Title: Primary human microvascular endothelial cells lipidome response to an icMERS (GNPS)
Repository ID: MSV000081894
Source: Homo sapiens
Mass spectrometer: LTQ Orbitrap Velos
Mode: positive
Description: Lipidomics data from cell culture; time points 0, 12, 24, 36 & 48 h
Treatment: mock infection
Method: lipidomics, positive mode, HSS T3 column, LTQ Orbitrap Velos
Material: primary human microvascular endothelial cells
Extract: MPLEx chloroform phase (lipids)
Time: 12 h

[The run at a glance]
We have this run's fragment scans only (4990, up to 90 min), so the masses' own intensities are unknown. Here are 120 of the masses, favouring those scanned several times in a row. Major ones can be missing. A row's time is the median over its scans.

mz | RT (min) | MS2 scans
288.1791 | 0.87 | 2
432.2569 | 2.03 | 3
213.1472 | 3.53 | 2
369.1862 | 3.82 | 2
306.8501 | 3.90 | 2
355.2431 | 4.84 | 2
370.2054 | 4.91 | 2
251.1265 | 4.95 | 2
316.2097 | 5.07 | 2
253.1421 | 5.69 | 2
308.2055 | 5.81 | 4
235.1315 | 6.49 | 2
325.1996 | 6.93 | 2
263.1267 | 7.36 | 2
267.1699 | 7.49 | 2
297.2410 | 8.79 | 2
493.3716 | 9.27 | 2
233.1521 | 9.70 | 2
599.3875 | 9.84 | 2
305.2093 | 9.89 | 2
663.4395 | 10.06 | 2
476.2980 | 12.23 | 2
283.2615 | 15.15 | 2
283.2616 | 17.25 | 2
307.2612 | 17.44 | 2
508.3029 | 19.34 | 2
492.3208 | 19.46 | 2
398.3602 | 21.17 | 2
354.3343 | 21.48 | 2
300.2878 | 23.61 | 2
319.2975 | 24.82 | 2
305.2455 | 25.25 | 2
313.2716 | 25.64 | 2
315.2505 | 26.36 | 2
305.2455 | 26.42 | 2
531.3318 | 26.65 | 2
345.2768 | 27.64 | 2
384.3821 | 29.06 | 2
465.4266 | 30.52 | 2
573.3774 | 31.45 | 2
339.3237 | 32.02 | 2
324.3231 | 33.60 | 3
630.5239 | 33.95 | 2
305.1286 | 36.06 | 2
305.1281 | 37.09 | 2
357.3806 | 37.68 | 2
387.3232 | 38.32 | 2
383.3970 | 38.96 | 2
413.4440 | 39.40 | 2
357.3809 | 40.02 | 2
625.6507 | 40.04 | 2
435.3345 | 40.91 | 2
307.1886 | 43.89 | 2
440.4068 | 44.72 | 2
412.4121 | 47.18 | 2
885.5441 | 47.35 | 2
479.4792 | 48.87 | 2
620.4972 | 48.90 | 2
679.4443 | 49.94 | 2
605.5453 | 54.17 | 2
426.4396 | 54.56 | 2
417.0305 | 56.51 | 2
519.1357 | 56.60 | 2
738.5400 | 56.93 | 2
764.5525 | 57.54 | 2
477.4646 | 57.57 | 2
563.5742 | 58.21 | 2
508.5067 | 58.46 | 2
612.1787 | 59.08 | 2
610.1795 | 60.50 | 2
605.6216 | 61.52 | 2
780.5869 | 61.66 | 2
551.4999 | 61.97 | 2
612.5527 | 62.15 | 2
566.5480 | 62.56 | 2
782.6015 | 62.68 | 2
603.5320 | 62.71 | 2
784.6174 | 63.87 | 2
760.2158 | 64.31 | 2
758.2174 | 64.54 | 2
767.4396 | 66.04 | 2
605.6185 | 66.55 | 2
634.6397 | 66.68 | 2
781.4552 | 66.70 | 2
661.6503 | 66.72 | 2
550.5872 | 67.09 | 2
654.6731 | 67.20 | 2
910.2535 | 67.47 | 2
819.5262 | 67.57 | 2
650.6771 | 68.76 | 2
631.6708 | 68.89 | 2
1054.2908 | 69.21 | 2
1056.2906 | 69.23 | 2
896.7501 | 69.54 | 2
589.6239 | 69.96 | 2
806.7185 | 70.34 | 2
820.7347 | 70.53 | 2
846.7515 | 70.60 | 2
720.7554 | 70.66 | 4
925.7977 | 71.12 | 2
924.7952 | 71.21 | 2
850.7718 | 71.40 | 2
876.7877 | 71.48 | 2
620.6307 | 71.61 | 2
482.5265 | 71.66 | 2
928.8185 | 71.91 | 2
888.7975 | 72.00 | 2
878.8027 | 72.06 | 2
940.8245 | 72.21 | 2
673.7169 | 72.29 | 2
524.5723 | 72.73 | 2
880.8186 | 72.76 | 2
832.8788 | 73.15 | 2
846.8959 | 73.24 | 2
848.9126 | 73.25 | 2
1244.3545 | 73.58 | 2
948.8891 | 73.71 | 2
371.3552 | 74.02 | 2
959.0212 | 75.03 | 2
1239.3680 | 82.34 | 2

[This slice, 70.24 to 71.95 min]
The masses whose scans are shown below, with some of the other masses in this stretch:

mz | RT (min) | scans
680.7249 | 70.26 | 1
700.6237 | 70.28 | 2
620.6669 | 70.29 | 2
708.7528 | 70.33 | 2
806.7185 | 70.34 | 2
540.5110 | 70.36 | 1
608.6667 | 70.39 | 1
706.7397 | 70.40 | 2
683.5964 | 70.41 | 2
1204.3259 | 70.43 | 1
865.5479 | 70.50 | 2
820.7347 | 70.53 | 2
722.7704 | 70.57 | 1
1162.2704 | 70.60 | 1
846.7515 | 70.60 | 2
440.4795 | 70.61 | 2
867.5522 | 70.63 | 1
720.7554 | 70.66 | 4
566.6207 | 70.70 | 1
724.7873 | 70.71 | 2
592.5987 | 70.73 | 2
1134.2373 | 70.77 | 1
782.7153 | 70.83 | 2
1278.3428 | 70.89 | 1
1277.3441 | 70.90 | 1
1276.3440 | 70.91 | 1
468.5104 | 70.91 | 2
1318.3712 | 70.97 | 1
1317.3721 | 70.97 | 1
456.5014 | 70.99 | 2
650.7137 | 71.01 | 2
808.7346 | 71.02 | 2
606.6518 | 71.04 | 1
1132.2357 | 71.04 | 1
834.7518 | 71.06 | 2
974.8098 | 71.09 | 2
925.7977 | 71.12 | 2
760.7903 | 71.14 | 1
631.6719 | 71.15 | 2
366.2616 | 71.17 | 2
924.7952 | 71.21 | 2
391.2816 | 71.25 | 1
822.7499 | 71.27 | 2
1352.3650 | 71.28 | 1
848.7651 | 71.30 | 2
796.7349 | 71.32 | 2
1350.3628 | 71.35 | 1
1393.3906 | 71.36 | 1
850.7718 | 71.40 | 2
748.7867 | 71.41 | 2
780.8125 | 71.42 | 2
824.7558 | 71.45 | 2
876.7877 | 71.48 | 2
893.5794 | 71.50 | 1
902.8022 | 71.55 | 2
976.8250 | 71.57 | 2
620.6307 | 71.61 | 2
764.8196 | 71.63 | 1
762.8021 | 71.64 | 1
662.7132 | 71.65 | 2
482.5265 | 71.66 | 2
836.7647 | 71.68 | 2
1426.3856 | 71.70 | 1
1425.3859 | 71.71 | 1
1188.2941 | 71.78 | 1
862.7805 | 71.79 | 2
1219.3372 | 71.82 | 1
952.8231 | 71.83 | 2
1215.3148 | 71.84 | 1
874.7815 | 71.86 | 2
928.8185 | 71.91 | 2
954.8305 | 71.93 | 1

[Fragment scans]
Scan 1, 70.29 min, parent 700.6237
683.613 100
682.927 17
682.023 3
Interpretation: Ion formula probably C42H86NO4S+. This scan alone may not settle the call. Much of the strong signal is not assigned to this ion.

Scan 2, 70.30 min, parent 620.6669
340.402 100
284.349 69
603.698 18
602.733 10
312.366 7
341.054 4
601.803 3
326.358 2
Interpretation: Ion formula probably C42H86NO+. This scan alone may not settle the call.

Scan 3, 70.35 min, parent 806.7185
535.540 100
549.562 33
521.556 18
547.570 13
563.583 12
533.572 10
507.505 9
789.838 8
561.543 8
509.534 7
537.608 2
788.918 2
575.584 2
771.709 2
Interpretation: Ion C50H96NO6+, likely [M+NH4]+ of C50H92O6; structure open. (p = 0.93). Likely class: Glycerolipids. This scan alone may not settle the call.
Peak assignments:
m/z 535.540 C36H71O2+

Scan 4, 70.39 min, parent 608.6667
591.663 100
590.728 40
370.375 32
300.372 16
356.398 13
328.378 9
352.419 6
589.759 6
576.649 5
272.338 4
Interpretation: Ion formula probably C41H86NO+.

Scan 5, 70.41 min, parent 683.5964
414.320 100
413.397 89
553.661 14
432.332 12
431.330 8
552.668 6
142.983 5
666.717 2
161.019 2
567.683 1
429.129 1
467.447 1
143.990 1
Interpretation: Ion formula probably C42H83O4S+. This scan alone may not settle the call. Much of the strong signal is not assigned to this ion.

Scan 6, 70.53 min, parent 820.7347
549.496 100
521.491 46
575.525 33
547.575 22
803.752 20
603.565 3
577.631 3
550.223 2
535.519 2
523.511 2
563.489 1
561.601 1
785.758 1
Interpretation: Ion formula C51H98NO6+; adduct and structure open. This scan alone may not settle the call.

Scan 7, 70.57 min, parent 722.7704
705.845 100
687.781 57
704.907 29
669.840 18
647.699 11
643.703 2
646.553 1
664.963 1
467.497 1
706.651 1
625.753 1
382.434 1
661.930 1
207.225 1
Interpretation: Ion formula probably C48H100NO2+. This scan alone may not settle the call. Much of the strong signal is not assigned to this ion.

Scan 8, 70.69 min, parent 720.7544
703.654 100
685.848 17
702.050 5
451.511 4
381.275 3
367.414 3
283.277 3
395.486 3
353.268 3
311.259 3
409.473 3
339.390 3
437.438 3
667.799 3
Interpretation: Ion formula probably C48H98NO2+. This scan alone may not settle the call. Much of the strong signal is not assigned to this ion.

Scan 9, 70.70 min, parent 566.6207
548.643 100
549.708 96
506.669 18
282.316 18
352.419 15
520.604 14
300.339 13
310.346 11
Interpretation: Ion formula probably C38H80NO+. This scan alone may not settle the call.

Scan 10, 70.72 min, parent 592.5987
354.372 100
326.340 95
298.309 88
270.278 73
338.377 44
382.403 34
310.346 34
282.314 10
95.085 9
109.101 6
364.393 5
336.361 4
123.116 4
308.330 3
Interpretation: Ion formula probably C39H78NO2+. (p = 0.90).
Peak assignments:
m/z 95.085 C7H11+
m/z 109.101 C8H13+
m/z 270.278 C17H36NO+
m/z 282.314 C19H40N+
m/z 298.309 C19H40NO+
m/z 310.346 C21H44N+
m/z 326.340 C21H44NO+
m/z 336.361 C23H46N+
m/z 338.377 C23H48N+
m/z 354.372 C23H48NO+
m/z 364.393 C25H50N+
m/z 382.403 C25H52NO+

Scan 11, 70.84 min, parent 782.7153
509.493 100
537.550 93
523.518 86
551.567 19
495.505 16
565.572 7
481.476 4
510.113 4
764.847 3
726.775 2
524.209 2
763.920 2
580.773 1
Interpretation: Ion formula probably C48H96NO6+. This scan alone may not settle the call.

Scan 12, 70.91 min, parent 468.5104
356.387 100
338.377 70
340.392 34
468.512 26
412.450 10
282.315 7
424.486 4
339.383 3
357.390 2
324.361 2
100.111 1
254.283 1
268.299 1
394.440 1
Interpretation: Ion C31H66NO+, likely [M]+ of C31H66NO; structure open. (p = 0.85).
Peak assignments:
m/z 282.315 C19H40N+
m/z 338.377 C23H48N+
m/z 340.392 C23H50N+
m/z 356.387 C23H50NO+
m/z 412.450 C27H58NO+
m/z 468.512 C31H66NO+ (precursor)

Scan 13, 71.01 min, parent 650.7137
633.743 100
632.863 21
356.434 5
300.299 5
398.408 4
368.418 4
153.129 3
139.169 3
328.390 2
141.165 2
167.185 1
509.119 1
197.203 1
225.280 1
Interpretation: Ion formula probably C44H92NO+. This scan alone may not settle the call.

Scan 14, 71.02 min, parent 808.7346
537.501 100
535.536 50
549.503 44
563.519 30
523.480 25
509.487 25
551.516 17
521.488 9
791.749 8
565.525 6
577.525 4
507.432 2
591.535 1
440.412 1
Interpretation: Ion formula probably C50H98NO6+.

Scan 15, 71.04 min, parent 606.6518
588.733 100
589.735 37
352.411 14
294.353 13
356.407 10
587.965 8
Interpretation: Likely inorganic or metal-containing ion. (p = 0.65)

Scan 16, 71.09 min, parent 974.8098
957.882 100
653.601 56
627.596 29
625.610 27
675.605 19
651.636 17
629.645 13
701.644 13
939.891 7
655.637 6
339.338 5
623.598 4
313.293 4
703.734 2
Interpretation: Ion formula probably C63H108NO6+.

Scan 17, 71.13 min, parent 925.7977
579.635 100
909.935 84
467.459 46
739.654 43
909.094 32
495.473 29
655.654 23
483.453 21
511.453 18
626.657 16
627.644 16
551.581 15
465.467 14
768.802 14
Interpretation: Ion formula probably C59H106NO6+. What was isolated is the M+1 isotope of that ion.

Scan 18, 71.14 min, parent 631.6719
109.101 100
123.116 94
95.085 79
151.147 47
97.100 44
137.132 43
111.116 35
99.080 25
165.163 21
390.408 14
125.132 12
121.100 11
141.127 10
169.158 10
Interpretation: Ion formula probably C44H87O+. (p = 0.59).
Peak assignments:
m/z 95.085 C7H11+
m/z 97.100 C7H13+
m/z 99.080 C6H11O+
m/z 109.101 C8H13+
m/z 111.116 C8H15+
m/z 121.100 C9H13+
m/z 123.116 C9H15+
m/z 125.132 C9H17+
m/z 137.132 C10H17+
m/z 141.127 C9H17O+
m/z 151.147 C11H19+
m/z 165.163 C12H21+
m/z 169.158 C11H21O+

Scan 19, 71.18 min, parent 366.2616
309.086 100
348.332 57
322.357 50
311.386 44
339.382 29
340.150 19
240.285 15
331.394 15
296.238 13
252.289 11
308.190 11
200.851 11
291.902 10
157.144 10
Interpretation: Ion formula probably C21H36NO4+. This scan alone may not settle the call. Much of the strong signal is not assigned to this ion.

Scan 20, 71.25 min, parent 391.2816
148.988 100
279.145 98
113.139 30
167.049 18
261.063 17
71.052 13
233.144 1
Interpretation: Ion formula probably C24H39O4+. This scan alone may not settle the call. Much of the strong signal is not assigned to this ion.

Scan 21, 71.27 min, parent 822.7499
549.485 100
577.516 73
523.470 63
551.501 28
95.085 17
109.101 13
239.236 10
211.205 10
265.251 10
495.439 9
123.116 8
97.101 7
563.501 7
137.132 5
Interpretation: triacylglycerol; TG 48:1; C51H96O6; [M+NH4]+. Only the total of carbons and double bonds is known.
Peak assignments:
m/z 95.085 C7H11+
m/z 97.101 C7H13+
m/z 109.101 C8H13+
m/z 123.116 C9H15+
m/z 137.132 C10H17+
m/z 211.205 C14H27O+
m/z 239.236 C16H31O+
m/z 265.251 C18H33O+
m/z 495.439 C31H59O4+
m/z 523.470 C33H63O4+
m/z 549.485 C35H65O4+
m/z 551.501 C35H67O4+
m/z 563.501 C36H67O4+
m/z 577.516 C37H69O4+

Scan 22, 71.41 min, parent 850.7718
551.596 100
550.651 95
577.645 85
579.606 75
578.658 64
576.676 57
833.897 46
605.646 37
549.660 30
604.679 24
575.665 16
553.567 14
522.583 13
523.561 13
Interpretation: Ion formula probably C53H102NO6+. What was isolated is the M+2 isotope of that ion.

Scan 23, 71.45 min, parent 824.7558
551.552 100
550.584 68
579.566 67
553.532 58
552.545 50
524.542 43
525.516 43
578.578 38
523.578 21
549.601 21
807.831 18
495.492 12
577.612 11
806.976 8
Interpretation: Ion formula probably C51H100NO6+. What was isolated is the M+2 isotope of that ion.

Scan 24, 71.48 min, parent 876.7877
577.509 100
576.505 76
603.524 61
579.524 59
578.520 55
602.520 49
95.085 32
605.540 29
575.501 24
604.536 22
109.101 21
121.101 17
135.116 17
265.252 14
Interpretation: Low-mass fragments fit 135.116 C10H15+, 121.101 C9H13+, 109.101 C8H13+, 95.085 C7H11+.

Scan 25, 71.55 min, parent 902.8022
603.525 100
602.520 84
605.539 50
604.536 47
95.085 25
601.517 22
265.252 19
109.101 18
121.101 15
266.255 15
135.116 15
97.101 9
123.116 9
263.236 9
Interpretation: Low-mass fragments fit 135.116 C10H15+, 123.116 C9H15+, 121.101 C9H13+, 109.101 C8H13+, 97.101 C7H13+, 95.085 C7H11+.

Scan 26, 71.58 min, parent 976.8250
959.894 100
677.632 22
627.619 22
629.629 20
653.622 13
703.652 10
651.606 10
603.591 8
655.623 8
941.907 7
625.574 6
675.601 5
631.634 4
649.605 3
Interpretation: Ion formula probably C63H110NO6+. Much of the strong signal is not assigned to this ion.

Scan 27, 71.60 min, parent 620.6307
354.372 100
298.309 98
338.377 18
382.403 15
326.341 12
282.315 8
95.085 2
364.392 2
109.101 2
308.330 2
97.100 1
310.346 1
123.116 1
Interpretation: Ion formula C41H82NO2+; adduct and structure open. (p = 0.97).
Peak assignments:
m/z 282.315 C19H40N+
m/z 298.309 C19H40NO+
m/z 326.341 C21H44NO+
m/z 338.377 C23H48N+
m/z 354.372 C23H48NO+
m/z 382.403 C25H52NO+

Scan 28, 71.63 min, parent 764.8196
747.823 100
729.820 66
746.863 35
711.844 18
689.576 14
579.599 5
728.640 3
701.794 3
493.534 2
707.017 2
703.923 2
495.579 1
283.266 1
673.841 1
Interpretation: Ion formula probably C51H106NO2+. This scan alone may not settle the call.

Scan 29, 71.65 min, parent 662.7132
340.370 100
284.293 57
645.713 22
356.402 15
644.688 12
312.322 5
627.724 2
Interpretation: Ranked ion formulas (unconfirmed): C45H92NO+, score 0.42.

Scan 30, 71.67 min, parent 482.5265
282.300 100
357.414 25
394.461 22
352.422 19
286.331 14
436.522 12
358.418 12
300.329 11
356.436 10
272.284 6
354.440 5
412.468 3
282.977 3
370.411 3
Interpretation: Ion formula C32H68NO+; adduct and structure open. This scan alone may not settle the call. Much of the strong signal is not assigned to this ion.

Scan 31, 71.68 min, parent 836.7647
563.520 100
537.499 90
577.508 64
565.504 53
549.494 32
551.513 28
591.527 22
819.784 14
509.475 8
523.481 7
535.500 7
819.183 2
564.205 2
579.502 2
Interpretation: Ion formula C52H102NO6+; adduct and structure open.

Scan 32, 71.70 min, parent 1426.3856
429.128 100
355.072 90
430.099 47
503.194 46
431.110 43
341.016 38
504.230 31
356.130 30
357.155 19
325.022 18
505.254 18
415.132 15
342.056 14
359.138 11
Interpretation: Likely siloxane background ion. This scan alone may not settle the call. (p = 0.93)

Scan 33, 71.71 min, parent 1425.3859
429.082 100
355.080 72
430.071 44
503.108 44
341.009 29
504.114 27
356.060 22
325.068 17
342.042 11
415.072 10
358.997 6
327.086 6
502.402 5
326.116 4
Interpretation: Likely siloxane background ion. This scan alone may not settle the call. (p = 0.93)

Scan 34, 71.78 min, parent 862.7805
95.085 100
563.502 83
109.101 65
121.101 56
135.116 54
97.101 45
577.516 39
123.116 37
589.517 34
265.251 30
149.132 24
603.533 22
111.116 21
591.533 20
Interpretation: Level 3: TG 51:2 | C54H100O6 | [M+NH4]+. Only the total of carbons and double bonds is known.
Peak assignments:
m/z 95.085 C7H11+
m/z 97.101 C7H13+
m/z 109.101 C8H13+
m/z 111.116 C8H15+
m/z 121.101 C9H13+
m/z 123.116 C9H15+
m/z 135.116 C10H15+
m/z 149.132 C11H17+
m/z 265.251 C18H33O+
m/z 563.502 C36H67O4+
m/z 577.516 C37H69O4+
m/z 589.517 C38H69O4+
m/z 591.533 C38H71O4+
m/z 603.533 C39H71O4+

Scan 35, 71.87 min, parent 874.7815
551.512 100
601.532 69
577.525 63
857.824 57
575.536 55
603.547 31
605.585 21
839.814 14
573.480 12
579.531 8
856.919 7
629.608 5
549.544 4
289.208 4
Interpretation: Ion formula C55H104NO6+; adduct and structure open.

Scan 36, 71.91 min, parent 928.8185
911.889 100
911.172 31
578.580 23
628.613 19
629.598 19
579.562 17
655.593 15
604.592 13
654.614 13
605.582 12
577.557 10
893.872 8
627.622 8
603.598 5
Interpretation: Ion formula probably C59H108NO6+. What was isolated is the M+2 isotope of that ion.

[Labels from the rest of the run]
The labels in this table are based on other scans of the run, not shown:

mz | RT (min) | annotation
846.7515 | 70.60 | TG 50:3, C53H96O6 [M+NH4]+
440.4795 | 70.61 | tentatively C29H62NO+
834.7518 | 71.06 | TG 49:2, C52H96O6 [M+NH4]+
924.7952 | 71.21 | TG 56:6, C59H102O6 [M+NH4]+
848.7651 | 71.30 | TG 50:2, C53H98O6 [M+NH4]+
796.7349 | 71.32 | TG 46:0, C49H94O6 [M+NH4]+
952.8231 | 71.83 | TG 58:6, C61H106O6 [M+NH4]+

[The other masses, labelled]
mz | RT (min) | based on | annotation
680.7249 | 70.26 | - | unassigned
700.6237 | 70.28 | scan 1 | tentatively C42H86NO4S+ (the spectrum may be mixed)
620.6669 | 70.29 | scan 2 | tentatively C42H86NO+
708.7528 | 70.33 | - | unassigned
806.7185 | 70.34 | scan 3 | probably C50H92O6 [M+NH4]+
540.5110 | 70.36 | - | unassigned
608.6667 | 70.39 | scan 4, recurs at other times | tentatively C41H86NO+ (perhaps background, or a peak's tail)
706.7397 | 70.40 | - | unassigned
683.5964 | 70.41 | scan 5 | tentatively C42H83O4S+ (the spectrum may be mixed)
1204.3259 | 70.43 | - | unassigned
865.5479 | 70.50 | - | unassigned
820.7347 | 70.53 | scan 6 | probably C51H98NO6+
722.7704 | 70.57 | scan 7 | tentatively C48H100NO2+ (the spectrum may be mixed)
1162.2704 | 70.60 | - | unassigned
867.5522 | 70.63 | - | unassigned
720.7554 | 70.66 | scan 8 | tentatively C48H98NO2+ (the spectrum may be mixed)
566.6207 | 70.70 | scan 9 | tentatively C38H80NO+
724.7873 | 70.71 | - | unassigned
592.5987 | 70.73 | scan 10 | tentatively C39H78NO2+
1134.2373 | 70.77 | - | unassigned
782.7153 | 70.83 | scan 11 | tentatively C48H96NO6+
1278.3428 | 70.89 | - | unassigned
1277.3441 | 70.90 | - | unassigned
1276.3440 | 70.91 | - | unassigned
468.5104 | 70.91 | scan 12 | probably C31H66NO [M]+
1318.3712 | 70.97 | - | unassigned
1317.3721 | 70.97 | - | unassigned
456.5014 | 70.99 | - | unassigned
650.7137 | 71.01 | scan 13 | tentatively C44H92NO+
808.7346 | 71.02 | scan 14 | tentatively C50H98NO6+
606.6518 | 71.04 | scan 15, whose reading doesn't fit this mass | unassigned
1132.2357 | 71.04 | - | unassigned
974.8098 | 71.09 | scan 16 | tentatively C63H108NO6+
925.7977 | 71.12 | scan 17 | perhaps an isotope peak of C59H106NO6+
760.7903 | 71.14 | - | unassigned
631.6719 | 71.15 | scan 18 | tentatively C44H87O+
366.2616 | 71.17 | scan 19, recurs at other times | tentatively C21H36NO4+ (the spectrum may be mixed) (perhaps background, or a peak's tail)
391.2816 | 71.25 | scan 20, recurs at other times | tentatively C24H39O4+ (the spectrum may be mixed) (perhaps background, or a peak's tail)
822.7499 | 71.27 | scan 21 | TG 48:1, C51H96O6 [M+NH4]+
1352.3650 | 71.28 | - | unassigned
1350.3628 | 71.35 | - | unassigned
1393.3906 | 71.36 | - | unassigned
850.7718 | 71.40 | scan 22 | perhaps an isotope peak of C53H102NO6+
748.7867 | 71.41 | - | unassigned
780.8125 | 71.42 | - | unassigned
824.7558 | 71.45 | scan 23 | perhaps an isotope peak of C51H100NO6+
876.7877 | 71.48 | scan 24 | unassigned
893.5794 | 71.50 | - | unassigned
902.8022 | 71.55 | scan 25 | unassigned
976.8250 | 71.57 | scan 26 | tentatively C63H110NO6+ (the spectrum may be mixed)
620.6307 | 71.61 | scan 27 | C41H82NO2+
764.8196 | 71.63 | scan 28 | tentatively C51H106NO2+
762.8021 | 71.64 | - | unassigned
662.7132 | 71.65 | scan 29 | unassigned
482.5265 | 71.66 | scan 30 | probably C32H68NO+ (the spectrum may be mixed)
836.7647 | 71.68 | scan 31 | probably C52H102NO6+
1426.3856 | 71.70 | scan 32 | probably a siloxane background ion
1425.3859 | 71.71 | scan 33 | probably a siloxane background ion
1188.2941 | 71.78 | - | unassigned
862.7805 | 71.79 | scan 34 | TG 51:2, C54H100O6 [M+NH4]+
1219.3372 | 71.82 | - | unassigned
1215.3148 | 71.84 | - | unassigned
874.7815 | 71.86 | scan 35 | probably C55H104NO6+
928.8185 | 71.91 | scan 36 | perhaps an isotope peak of C59H108NO6+
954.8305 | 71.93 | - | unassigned